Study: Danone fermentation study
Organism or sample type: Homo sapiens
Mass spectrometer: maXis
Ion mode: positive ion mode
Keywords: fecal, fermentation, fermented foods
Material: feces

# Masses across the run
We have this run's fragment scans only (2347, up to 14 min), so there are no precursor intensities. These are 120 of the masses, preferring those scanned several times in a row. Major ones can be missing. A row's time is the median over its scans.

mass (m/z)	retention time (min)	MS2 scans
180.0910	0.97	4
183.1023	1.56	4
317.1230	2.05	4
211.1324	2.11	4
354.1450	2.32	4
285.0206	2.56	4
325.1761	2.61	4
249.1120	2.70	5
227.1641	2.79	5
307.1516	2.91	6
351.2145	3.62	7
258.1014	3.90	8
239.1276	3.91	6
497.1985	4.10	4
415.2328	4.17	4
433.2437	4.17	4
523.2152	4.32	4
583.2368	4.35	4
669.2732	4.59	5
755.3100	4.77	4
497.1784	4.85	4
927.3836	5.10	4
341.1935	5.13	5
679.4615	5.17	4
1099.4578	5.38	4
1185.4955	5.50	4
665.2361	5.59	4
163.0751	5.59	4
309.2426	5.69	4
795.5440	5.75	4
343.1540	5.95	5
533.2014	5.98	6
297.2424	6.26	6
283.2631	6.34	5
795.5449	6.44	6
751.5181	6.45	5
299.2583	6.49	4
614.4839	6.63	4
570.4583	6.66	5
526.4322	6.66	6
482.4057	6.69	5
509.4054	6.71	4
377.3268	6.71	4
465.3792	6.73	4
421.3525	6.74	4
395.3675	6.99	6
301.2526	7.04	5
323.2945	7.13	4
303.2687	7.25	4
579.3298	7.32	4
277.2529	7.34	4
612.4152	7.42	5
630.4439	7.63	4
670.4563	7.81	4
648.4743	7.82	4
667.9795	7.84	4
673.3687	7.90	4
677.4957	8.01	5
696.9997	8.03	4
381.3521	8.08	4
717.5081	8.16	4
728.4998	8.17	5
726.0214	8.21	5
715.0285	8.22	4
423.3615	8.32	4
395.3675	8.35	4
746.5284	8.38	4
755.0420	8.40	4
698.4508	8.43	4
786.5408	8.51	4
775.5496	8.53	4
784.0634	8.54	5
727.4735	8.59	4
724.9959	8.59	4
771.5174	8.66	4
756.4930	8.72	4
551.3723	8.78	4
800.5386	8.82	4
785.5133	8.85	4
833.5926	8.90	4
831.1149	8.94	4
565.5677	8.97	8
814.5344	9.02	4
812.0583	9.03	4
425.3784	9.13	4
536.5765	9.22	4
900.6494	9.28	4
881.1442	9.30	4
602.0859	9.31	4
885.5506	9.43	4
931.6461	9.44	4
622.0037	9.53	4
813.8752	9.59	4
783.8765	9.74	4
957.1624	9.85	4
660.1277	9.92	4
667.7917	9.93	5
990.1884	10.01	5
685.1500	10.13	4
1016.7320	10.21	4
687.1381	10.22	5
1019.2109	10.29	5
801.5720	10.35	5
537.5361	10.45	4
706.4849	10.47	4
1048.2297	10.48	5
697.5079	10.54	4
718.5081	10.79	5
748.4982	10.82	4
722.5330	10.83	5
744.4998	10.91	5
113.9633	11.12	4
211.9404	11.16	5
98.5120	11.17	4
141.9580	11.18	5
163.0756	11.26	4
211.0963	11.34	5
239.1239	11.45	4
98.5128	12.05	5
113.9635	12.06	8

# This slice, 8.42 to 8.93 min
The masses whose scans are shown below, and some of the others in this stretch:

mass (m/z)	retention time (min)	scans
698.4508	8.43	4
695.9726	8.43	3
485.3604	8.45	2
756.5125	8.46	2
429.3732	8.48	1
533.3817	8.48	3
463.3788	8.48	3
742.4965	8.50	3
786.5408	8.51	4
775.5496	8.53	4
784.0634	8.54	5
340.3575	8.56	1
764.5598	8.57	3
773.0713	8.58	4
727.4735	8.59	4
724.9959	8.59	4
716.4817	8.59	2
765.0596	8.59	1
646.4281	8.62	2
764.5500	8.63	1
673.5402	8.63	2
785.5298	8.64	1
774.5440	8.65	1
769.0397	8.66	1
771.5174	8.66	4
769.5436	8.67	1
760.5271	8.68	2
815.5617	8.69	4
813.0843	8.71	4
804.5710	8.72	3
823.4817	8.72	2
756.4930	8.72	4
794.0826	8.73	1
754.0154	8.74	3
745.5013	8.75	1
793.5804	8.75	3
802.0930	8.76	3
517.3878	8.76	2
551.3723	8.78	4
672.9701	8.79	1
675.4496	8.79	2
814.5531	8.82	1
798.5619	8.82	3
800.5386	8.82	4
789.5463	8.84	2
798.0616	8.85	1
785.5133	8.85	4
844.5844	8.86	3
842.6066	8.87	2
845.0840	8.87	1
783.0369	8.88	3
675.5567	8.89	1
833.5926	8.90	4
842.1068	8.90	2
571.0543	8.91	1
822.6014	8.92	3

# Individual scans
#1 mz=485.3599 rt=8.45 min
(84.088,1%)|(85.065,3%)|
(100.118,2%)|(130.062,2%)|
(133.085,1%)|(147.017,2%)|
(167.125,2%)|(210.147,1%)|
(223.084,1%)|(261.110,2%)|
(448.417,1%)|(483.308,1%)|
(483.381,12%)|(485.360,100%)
Ion formula probably C29H50NaO4+. Another ion of the same compound would help confirm this.

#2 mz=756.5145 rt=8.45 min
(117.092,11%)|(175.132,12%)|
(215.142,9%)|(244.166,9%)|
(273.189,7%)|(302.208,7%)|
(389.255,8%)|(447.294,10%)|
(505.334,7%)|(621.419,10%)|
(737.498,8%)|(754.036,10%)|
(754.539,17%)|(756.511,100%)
Ion formula probably C41H75NO9P+. A better scan would help confirm this.

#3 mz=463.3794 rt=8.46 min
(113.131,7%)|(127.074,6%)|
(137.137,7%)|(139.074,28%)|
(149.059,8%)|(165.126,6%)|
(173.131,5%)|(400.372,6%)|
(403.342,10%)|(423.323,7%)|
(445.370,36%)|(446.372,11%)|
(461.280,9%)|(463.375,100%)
Precursor loses H2O to 445.370. Ion formula probably C29H51O4+. A better scan would help confirm this.

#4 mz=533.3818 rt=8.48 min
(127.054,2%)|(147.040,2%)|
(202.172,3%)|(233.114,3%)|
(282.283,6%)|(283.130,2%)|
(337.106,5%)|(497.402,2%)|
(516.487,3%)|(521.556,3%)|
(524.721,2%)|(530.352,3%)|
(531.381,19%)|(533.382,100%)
Low-mass fragments fit 127.054 C10H7+.

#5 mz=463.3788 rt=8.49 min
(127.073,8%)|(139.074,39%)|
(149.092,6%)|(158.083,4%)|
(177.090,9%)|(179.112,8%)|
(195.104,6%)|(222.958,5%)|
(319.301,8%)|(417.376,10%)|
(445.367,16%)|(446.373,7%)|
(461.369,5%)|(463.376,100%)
Precursor loses H2O to 445.367. Ion formula probably C29H51O4+.

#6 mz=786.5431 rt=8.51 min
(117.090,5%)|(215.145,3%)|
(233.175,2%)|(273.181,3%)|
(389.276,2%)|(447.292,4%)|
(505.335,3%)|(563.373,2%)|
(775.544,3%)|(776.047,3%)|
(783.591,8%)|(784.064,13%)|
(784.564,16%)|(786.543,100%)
Ion formula probably C46H77NO7P+. A better scan would help confirm this.

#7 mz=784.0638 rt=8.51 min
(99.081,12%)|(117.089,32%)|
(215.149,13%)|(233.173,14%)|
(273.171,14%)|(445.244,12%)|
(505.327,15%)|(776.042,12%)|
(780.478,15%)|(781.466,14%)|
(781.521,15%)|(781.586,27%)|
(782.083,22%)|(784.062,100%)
Low-mass fragments fit 99.081 C6H11O+.

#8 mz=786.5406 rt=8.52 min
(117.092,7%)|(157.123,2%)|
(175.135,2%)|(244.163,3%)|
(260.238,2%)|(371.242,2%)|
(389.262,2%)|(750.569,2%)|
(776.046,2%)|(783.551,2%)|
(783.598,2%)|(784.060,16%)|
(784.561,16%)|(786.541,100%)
Ion formula probably C46H77NO7P+. A better scan would help confirm this.

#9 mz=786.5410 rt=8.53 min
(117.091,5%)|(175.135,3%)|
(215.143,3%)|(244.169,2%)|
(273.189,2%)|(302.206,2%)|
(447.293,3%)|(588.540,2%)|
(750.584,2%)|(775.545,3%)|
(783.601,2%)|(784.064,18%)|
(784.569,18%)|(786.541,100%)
Ion formula probably C46H77NO7P+. A better scan would help confirm this.

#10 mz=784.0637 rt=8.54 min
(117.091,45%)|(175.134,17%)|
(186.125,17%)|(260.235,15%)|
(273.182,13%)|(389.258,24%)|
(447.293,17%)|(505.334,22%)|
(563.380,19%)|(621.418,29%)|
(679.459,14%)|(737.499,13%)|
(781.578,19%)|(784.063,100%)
Low-mass fragments fit 117.091 C6H13O2+.

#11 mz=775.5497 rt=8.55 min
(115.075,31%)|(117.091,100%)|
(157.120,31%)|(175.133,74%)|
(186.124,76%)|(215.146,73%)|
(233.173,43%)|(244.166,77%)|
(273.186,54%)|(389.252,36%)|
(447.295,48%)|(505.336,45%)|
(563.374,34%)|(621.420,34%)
Low-mass fragments fit 117.091 C6H13O2+.

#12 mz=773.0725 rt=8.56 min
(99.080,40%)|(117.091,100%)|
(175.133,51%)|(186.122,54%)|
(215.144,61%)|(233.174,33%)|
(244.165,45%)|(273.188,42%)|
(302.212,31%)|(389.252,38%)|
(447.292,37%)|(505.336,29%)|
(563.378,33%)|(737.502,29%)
Low-mass fragments fit 117.091 C6H13O2+.

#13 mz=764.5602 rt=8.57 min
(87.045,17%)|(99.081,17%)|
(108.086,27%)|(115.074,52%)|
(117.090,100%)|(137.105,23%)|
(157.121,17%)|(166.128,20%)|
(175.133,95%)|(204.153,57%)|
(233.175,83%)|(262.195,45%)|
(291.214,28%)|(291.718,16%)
Ion formula probably C44H79NO7P+. A better scan would help confirm this.

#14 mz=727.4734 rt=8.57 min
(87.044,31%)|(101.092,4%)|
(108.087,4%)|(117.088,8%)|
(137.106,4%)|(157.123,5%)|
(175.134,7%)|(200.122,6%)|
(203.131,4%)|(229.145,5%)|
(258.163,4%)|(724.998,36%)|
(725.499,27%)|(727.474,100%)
Low-mass fragments fit 157.123 C9H17O2+, 87.044 C4H7O2+.

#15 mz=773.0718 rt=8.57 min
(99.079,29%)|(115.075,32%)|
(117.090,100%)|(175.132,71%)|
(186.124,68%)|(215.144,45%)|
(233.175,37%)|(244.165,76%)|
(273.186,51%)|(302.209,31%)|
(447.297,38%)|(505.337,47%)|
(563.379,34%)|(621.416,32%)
Low-mass fragments fit 115.075 C6H11O2+.

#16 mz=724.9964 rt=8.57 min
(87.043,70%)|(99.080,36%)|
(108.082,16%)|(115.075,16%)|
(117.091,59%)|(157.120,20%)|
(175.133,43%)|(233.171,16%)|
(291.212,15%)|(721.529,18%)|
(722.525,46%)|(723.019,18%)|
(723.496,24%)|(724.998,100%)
Low-mass fragments fit 115.075 C6H11O2+, 87.043 C4H7O2+.

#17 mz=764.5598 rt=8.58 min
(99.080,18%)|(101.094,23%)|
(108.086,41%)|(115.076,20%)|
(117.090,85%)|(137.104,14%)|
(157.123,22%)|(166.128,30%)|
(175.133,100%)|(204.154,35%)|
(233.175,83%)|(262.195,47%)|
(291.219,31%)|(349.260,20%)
A weak lead: PC 36:4, C44H80NO8P, [M+H-H2O]+. A better scan would help confirm this. Estimated probability 0.68.

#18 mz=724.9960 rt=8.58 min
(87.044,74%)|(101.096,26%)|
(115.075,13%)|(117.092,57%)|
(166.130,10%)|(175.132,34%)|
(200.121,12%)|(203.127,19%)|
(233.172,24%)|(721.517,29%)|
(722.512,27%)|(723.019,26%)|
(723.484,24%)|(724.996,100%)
Low-mass fragments fit 117.092 C6H13O2+, 101.096 C6H13O+, 87.044 C4H7O2+.

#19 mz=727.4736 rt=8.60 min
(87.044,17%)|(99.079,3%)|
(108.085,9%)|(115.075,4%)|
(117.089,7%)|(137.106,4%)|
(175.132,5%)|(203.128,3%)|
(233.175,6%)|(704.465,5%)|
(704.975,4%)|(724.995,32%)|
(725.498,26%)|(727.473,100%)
Low-mass fragments fit 137.106 C8H13N2+, 115.075 C6H11O2+, 87.044 C4H7O2+.

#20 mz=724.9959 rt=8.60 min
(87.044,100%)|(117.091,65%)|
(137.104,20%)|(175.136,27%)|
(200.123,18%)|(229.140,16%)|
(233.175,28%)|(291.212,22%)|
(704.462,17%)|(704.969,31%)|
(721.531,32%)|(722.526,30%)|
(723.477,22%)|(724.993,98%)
Low-mass fragments fit 87.044 C4H7O2+.

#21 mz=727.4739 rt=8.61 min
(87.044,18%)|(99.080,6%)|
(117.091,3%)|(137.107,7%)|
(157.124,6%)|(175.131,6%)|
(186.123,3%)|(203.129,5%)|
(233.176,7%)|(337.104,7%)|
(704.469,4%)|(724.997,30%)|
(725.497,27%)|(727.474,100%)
Low-mass fragments fit 137.107 C8H13N2+, 117.091 C6H13O2+, 87.044 C4H7O2+.

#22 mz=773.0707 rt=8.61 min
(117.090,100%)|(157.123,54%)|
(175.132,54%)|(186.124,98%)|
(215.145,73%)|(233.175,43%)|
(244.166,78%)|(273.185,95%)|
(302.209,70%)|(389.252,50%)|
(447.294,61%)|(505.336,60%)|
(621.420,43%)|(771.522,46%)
Low-mass fragments fit 157.123 C9H17O2+.

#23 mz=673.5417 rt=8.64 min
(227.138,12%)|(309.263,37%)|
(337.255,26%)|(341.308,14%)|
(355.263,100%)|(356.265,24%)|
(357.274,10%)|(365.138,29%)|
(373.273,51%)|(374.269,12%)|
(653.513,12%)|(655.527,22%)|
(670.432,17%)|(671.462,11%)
Assigned product ions: 655.527 C42H71O5+, 373.273 C24H37O3+, 355.263 C24H35O2+. Tentatively CCCCCCCCC=CCCCCCCCC(=O)OC1CCC2(C)C(C1)CC(O)C1C2CC(O)C2(C)C(C(C)CCC(=O)O)CCC12 or a related isomer (C42H72O6, [M+H]+).

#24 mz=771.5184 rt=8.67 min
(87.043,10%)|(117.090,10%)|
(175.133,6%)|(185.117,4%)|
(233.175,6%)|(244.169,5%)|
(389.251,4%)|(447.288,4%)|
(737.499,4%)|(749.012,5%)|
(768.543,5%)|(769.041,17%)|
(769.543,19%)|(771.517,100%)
Low-mass fragments fit 87.043 C4H7O2+.

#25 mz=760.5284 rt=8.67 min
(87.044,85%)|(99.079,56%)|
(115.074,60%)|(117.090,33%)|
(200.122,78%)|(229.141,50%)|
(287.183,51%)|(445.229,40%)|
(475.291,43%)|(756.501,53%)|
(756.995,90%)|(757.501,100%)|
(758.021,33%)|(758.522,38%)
Low-mass fragments fit 87.044 C4H7O2+.

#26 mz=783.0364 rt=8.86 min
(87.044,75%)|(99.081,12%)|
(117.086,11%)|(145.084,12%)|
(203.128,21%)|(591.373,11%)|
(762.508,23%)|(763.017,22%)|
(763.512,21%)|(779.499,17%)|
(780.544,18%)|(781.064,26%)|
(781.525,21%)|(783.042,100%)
Low-mass fragments fit 99.081 C6H11O+, 87.044 C4H7O2+.

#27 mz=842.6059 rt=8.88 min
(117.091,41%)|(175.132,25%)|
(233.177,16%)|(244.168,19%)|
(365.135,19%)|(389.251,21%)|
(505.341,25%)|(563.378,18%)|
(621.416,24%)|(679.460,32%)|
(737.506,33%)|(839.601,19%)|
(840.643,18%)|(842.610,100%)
Unassigned.

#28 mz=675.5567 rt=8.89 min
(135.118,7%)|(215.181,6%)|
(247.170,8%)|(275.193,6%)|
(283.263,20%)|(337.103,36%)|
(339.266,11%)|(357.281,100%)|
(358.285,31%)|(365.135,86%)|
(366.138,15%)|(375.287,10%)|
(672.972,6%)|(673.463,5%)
Assigned product ions: 375.287 C24H39O3+, 339.266 C24H35O+, 283.263 C18H35O2+, 247.170 C16H23O2+. Ion formula probably C42H75O6+.

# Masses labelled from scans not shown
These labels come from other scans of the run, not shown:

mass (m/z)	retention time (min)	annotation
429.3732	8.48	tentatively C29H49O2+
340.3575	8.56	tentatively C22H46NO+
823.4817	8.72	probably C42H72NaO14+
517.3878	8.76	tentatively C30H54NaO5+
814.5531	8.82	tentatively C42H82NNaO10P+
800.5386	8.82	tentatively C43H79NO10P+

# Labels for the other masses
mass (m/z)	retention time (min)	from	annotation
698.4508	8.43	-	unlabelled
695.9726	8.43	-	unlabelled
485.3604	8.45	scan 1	tentatively C29H50NaO4+
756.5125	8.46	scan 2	tentatively C41H75NO9P+
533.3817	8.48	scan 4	unlabelled
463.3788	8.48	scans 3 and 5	tentatively C29H51O4+
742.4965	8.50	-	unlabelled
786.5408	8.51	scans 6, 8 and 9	tentatively C46H77NO7P+
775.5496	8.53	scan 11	unlabelled
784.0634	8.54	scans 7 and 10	unlabelled
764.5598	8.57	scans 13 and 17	tentatively PC 36:4, C44H80NO8P [M+H-H2O]+
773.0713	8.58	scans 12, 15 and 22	unlabelled
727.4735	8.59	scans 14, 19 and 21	unlabelled
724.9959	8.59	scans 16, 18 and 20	unlabelled
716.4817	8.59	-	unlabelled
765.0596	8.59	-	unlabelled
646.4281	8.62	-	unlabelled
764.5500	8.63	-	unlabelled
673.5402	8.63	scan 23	tentatively CCCCCCCCC=CCCCCCCCC(=O)OC1CCC2(C)C(C1)CC(O)C1C2CC(O)C2(C)C(C(C)CCC(=O)O)CCC12 or an isomer, C42H72O6 [M+H]+
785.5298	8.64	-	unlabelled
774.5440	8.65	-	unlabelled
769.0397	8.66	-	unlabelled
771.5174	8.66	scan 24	unlabelled
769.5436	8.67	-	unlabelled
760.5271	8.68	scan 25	unlabelled
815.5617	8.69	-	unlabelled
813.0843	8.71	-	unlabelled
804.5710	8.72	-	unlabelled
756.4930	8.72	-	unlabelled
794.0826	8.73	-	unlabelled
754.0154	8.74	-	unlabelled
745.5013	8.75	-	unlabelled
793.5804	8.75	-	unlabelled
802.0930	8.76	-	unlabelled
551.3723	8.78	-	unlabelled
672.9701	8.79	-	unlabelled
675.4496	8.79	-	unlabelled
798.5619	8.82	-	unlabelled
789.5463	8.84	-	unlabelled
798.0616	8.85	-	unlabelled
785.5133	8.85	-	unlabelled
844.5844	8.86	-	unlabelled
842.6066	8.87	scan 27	unlabelled
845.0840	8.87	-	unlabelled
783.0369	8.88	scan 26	unlabelled
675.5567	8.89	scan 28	tentatively C42H75O6+
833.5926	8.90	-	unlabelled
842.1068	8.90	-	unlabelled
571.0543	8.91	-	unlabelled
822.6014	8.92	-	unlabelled